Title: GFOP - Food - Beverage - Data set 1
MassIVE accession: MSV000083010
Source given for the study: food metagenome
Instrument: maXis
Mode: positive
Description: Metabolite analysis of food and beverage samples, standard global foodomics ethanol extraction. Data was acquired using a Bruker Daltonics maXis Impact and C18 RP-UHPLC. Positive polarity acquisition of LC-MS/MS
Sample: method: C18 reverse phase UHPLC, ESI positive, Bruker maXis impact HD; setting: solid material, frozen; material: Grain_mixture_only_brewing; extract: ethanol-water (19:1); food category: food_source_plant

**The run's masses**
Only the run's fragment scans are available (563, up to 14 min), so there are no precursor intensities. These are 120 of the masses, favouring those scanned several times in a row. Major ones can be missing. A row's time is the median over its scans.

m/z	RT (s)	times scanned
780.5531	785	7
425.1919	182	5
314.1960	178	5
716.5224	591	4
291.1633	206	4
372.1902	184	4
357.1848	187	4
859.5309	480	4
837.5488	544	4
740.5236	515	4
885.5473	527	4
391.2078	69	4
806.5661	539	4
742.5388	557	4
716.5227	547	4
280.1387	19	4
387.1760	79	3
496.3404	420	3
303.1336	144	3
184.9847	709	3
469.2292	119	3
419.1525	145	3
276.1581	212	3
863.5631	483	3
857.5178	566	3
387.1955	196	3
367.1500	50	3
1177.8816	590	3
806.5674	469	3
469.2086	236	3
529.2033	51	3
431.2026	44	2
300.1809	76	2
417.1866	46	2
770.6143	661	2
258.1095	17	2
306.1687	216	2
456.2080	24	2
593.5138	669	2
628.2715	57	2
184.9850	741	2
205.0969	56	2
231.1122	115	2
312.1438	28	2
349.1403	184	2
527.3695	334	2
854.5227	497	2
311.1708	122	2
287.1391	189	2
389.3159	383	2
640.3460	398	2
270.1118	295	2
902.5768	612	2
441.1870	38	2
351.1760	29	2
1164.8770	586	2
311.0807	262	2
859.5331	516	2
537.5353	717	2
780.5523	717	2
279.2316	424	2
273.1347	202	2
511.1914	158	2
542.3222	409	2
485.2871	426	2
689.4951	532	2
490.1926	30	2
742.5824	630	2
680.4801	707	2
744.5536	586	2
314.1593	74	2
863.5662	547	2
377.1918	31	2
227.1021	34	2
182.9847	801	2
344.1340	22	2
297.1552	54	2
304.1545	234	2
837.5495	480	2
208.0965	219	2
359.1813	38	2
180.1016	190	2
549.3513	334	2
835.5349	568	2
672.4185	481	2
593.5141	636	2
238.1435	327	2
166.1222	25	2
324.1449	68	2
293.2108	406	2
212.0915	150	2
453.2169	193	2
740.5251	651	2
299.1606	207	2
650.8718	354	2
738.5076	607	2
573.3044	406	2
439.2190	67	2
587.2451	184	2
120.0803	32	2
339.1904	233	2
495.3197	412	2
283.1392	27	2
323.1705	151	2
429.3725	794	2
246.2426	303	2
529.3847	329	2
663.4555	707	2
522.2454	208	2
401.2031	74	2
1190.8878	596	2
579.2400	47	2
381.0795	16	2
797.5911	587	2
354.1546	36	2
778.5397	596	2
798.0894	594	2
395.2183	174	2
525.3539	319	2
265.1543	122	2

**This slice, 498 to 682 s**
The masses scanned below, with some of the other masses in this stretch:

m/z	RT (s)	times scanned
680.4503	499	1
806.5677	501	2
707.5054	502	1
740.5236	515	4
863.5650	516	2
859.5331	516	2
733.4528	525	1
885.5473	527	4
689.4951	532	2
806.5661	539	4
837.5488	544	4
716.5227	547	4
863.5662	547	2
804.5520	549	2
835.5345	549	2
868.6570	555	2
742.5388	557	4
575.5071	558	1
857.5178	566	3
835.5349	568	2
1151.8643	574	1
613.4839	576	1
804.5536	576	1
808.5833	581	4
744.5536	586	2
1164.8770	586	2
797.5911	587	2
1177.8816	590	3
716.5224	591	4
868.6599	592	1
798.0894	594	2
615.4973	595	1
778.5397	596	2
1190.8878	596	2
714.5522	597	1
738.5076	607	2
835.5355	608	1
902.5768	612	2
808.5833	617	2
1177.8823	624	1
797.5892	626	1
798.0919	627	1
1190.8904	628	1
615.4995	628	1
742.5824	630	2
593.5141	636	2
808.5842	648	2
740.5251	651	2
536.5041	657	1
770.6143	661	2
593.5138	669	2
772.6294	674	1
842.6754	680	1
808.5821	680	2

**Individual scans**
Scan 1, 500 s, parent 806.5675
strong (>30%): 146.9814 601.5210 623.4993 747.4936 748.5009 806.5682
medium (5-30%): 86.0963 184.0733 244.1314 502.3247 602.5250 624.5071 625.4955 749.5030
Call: Ion formula probably C44H82NNaO8P+.

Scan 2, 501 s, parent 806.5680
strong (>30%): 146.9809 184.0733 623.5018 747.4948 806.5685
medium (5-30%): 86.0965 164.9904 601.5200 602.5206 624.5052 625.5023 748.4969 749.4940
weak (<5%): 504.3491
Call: Fragment formulas: 747.4948 C41H73NaO8P+, 146.9809 C2H5NaO4P+, 86.0965 C5H12N+. Ion formula probably C44H82NNaO8P+.

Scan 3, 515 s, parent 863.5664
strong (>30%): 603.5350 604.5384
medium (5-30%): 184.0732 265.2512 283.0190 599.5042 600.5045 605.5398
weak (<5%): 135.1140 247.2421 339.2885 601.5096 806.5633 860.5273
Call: Peaks explained: 603.5350 C39H71O4+, 283.0190 C8H12O9P+, 265.2512 C18H33O+. Likely formula C45H83O13P ([M+H]+, ion C45H84O13P+).

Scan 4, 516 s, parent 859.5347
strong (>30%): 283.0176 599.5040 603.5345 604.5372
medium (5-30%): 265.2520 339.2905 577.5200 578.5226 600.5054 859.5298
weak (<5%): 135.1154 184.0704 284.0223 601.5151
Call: Ion formula probably C43H81NaO13P+.

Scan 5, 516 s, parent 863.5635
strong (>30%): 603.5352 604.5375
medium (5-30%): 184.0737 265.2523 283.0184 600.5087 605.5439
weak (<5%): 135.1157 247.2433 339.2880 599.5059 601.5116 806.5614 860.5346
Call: Assigned product ions: 603.5352 C39H71O4+, 599.5059 C39H67O4+, 283.0184 C8H12O9P+, 265.2523 C18H33O+. Likely formula C45H83O13P ([M+H]+, ion C45H84O13P+).

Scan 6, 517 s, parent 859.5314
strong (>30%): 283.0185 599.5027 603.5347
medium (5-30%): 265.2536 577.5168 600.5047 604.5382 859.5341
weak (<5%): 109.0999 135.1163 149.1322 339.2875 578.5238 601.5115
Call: Ion formula probably C43H81NaO13P+.

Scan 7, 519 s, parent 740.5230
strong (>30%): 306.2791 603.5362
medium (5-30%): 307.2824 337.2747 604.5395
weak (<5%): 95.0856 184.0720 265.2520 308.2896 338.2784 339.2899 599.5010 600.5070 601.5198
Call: Assigned product ions: 603.5362 C39H71O4+, 306.2791 C20H36NO+. [M+H]+ of C41H74NO8P; a weak lead is LNAPE 18:2/N-18:2, CCCCCC=CCC=CCCCCCCCC(=O)NCCOP(=O)(O)OCC(O)COC(=O)CCCCCCCC=CCC=CCCCCC or something close to it.

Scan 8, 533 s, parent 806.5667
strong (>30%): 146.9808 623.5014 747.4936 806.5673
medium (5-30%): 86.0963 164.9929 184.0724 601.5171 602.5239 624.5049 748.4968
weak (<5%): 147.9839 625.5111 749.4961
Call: Assigned ions: 747.4936 C41H73NaO8P+, 146.9808 C2H5NaO4P+, 86.0963 C5H12N+. Ion formula probably C44H82NNaO8P+. Likely class: Glycerophospholipids.

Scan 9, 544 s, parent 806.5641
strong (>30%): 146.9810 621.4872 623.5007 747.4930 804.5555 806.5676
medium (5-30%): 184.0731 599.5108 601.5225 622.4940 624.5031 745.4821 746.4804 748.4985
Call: Peaks explained: 747.4930 C41H73NaO8P+, 624.5031 C35H72NNaO4P+, 146.9810 C2H5NaO4P+. Ion formula probably C44H82NNaO8P+. Likely class: Glycerophospholipids.

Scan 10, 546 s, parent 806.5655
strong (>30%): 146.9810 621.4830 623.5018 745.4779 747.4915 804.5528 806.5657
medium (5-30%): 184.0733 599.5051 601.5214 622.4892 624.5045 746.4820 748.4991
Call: Ion formula probably C46H81NO8P+. This scan alone may not settle the call.

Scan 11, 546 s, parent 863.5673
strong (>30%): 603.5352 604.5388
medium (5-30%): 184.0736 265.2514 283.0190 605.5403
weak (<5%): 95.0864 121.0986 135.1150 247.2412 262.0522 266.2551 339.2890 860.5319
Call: Fragments: 603.5352 C39H71O4+, 265.2514 C18H33O+. Likely formula C45H83O13P ([M+H]+, ion C45H84O13P+).

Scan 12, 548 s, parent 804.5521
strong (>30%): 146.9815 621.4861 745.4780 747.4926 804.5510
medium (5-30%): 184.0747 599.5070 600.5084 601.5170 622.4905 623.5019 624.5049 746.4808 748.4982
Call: Likely formula C44H80NO8P ([M+Na]+, ion C44H80NNaO8P+). Likely class: Glycerophospholipids.

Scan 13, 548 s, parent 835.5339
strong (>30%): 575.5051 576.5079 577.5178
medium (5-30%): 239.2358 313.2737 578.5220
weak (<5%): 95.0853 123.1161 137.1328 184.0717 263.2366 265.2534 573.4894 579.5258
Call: Fragments: 577.5178 C37H69O4+, 575.5051 C37H67O4+. A weak lead: PI 34:2, C43H79O13P, [M+H]+.

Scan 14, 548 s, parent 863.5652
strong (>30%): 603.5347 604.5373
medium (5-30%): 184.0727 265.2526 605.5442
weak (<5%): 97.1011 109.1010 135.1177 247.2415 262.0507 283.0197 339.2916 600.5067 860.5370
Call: Peaks explained: 603.5347 C39H71O4+, 265.2526 C18H33O+. Likely formula C45H83O13P ([M+H]+, ion C45H84O13P+).

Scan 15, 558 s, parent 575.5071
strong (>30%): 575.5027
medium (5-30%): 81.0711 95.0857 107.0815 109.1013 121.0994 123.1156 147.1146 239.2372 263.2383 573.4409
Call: Fragment formulas: 239.2372 C16H31O+, 95.0857 C7H11+. Ion formula probably C37H67O4+.

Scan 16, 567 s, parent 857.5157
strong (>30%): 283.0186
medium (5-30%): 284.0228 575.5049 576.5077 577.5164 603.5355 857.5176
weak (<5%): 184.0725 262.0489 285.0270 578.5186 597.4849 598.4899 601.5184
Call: Assigned ions: 603.5355 C39H71O4+, 575.5049 C37H67O4+. Likely formula C43H79O13P ([M+Na]+, ion C43H79NaO13P+).

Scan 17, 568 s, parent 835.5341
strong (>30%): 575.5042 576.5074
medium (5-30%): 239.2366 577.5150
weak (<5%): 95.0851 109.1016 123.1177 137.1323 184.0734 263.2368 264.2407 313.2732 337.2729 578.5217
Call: Comes out with scan 16, and the two masses fit one molecule, C43H79O13P, as [M+Na]+ there and [M+H]+ here. Assigned product ions: 577.5150 C37H69O4+, 575.5042 C37H67O4+, 239.2366 C16H31O+. A weak lead: PI 34:2, C43H79O13P, [M+H]+.

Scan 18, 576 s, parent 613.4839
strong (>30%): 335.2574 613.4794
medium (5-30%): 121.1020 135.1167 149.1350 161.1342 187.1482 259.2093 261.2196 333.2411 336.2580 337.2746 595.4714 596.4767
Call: Fragments: 595.4714 C39H63O4+, 335.2574 C21H35O3+, 261.2196 C18H29O+, 135.1167 C10H15+. Likely formula C39H64O5 ([M+H]+, ion C39H65O5+).

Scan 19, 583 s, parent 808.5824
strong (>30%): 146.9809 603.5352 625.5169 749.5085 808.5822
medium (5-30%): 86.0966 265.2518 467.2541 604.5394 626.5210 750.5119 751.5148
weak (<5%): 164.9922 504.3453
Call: Fragment formulas: 749.5085 C41H75NaO8P+, 467.2541 C23H41NaO6P+, 146.9809 C2H5NaO4P+, 86.0966 C5H12N+. The ion is C44H84NNaO8P+.

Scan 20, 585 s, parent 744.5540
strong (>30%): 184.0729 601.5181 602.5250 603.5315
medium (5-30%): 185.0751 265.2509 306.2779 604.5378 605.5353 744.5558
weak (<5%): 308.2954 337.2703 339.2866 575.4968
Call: Assigned ions: 603.5315 C39H71O4+, 602.5250 C35H73NO4P+, 601.5181 C39H69O4+, 184.0729 C5H15NO4P+. The ion is C41H79NO8P+. Likely class: Glycerophospholipids.

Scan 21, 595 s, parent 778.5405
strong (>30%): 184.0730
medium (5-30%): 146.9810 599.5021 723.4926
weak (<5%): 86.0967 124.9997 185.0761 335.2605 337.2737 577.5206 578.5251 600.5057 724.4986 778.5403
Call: Fragment formulas: 723.4926 C41H72O8P+, 599.5021 C39H67O4+, 184.0730 C5H15NO4P+. Likely formula C44H76NO8P ([M+H]+, ion C44H77NO8P+).

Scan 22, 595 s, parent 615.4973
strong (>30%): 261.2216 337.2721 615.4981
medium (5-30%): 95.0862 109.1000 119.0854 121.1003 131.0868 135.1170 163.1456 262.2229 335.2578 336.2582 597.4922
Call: Assigned product ions: 337.2721 C21H37O3+, 261.2216 C18H29O+. Ion formula probably C39H67O5+.

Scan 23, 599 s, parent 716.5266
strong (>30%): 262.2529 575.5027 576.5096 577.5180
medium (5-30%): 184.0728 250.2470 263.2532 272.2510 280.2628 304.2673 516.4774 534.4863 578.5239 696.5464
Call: Peaks explained: 576.5096 C33H71NO4P+, 575.5027 C37H67O4+, 262.2529 C18H32N+. The ion is C39H75NO8P+.

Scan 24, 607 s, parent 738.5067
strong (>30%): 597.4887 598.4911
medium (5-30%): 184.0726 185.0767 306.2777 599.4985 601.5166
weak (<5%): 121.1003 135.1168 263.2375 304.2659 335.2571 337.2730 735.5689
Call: The ion is C41H73NO8P+.

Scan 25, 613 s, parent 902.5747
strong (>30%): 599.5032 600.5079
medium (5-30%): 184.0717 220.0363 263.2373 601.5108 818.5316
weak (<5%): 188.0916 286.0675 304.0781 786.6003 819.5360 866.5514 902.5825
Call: Assigned product ions: 599.5032 C39H67O4+, 263.2373 C18H31O+, 220.0363 C7H11NO5P+, 184.0717 C5H15NO4P+. Likely formula C47H84NO13P ([M+H]+, ion C47H85NO13P+).
Chance of each structure for C47H84NO13P [M+H]+:
CCCCCC=CCC=CCCCCCCCC(=O)OCC(COP(=O)(O)OCCNCC1(O)OCC(O)C(O)C1O)OC(=O)CCCCCCCC=CCC=CCCCCC (in silico) (22%)
other (78%)

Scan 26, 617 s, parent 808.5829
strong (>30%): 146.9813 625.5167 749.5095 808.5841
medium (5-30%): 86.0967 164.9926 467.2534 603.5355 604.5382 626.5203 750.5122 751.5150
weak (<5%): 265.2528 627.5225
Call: Assigned product ions: 749.5095 C41H75NaO8P+, 146.9813 C2H5NaO4P+. Likely formula C44H84NO8P ([M+Na]+, ion C44H84NNaO8P+).

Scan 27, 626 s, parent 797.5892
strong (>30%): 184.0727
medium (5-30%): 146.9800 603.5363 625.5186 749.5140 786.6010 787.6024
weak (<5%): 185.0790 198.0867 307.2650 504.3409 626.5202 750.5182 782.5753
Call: Ion formula probably C45H83NO8P+.

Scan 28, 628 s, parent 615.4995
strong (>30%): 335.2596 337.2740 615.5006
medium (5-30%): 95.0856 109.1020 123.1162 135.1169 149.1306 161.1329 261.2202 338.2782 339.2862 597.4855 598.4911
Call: Assigned ions: 597.4855 C39H65O4+, 337.2740 C21H37O3+, 335.2596 C21H35O3+, 261.2202 C18H29O+, 123.1162 C9H15+, 95.0856 C7H11+. Ion formula probably C39H67O5+.

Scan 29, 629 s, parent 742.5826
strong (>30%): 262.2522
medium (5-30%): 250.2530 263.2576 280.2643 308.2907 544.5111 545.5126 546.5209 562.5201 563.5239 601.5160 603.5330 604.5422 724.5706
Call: Assigned product ions: 603.5330 C39H71O4+, 562.5201 C36H68NO3+, 544.5111 C36H66NO2+, 262.2522 C18H32N+. Likely formula C42H79NO9 ([M+H]+, ion C42H80NO9+).

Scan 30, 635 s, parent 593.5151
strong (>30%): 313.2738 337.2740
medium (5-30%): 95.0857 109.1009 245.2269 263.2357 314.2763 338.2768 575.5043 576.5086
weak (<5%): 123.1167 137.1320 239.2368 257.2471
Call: Ion formula probably C37H69O5+.

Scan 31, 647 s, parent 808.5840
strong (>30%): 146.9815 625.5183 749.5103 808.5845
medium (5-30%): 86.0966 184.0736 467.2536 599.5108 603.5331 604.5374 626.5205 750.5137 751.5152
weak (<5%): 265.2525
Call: Fragments: 749.5103 C41H75NaO8P+, 467.2536 C23H41NaO6P+, 146.9815 C2H5NaO4P+, 86.0966 C5H12N+. Likely formula C44H84NO8P ([M+Na]+, ion C44H84NNaO8P+).

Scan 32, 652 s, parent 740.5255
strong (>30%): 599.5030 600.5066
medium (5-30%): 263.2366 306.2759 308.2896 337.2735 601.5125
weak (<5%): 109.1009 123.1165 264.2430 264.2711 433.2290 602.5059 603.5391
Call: Fragments: 599.5030 C39H67O4+, 263.2366 C18H31O+. Level 3: PE 36:4 | C41H74NO8P | [M+H]+.

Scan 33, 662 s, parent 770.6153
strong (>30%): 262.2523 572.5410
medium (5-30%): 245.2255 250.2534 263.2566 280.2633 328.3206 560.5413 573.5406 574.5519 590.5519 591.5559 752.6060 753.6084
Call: Assigned product ions: 590.5519 C38H72NO3+, 572.5410 C38H70NO2+, 280.2633 C18H34NO+, 262.2523 C18H32N+. Lipid HexCer 38:2;O3 (C44H83NO9, [M+H]+); chains and positions are not fixed.

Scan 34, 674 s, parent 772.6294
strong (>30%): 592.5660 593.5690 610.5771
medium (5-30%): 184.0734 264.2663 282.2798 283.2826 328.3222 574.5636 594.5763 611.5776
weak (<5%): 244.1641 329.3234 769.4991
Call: Assigned product ions: 610.5771 C38H76NO4+, 592.5660 C38H74NO3+, 282.2798 C18H36NO+. Likely formula C44H85NO9 ([M+H]+, ion C44H86NO9+).

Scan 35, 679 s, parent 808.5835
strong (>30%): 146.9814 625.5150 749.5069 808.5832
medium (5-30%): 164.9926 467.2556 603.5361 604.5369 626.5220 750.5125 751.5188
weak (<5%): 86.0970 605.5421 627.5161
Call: Peaks explained: 749.5069 C41H75NaO8P+, 164.9926 C2H7NaO5P+, 146.9814 C2H5NaO4P+. Likely formula C44H84NO8P ([M+Na]+, ion C44H84NNaO8P+).

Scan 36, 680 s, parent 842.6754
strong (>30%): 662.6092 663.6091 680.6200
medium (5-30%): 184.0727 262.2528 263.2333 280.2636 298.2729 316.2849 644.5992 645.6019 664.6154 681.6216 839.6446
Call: Fragments: 680.6200 C42H82NO5+, 663.6091 C46H79O2+, 662.6092 C42H80NO4+. A weak lead: HexCer 42:2;O4, C48H91NO10, [M+H]+.

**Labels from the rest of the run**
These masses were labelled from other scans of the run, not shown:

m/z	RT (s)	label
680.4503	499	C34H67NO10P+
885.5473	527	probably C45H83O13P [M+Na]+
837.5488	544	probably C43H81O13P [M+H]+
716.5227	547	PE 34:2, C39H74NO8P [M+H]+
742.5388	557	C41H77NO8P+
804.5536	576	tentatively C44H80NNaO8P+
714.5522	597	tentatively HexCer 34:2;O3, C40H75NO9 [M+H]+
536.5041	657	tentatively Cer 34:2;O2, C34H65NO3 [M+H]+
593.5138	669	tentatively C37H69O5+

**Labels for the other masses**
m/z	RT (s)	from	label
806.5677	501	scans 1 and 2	tentatively C44H82NNaO8P+
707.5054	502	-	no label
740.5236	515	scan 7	tentatively LNAPE 18:2/N-18:2 or an isomer, C41H74NO8P [M+H]+
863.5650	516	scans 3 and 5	probably C45H83O13P [M+H]+
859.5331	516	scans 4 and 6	tentatively C43H81NaO13P+
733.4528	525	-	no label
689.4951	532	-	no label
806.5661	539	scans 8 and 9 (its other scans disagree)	tentatively C44H82NNaO8P+
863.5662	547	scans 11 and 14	probably C45H83O13P [M+H]+
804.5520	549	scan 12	probably C44H80NO8P [M+Na]+
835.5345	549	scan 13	tentatively PI 34:2, C43H79O13P [M+H]+
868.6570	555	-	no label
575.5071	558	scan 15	tentatively C37H67O4+
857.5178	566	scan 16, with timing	probably [M+Na]+ of the molecule that gives 835.5349 (tentatively PI 34:2)
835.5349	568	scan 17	tentatively PI 34:2, C43H79O13P [M+H]+
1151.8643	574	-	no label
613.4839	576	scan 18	probably C39H64O5 [M+H]+
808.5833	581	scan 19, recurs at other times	C44H84NNaO8P+ (perhaps background, or a peak's tail)
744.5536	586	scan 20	C41H79NO8P+
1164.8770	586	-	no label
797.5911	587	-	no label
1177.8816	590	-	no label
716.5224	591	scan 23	C39H75NO8P+
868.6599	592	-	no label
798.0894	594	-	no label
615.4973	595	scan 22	tentatively C39H67O5+
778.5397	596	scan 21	probably C44H76NO8P [M+H]+
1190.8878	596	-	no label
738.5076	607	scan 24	C41H73NO8P+
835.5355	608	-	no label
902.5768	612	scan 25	probably C47H84NO13P [M+H]+
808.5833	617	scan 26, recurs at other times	probably C44H84NO8P [M+Na]+ (perhaps background, or a peak's tail)
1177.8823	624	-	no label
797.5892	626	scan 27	perhaps an isotope peak of C45H83NO8P+
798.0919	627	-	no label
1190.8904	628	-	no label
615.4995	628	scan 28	tentatively C39H67O5+
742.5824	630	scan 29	probably C42H79NO9 [M+H]+
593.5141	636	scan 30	tentatively C37H69O5+
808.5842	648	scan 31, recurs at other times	probably C44H84NO8P [M+Na]+ (perhaps background, or a peak's tail)
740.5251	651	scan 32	PE 36:4, C41H74NO8P [M+H]+
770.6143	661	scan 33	HexCer 38:2;O3, C44H83NO9 [M+H]+
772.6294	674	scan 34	probably C44H85NO9 [M+H]+
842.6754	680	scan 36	tentatively HexCer 42:2;O4, C48H91NO10 [M+H]+
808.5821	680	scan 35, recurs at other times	probably C44H84NO8P [M+Na]+ (perhaps background, or a peak's tail)

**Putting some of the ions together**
- At 568 s, 2 masses probably come from one molecule, tentatively PI 34:2 (C43H79O13P): 835.5349 [M+H]+ and 857.5178 [M+Na]+.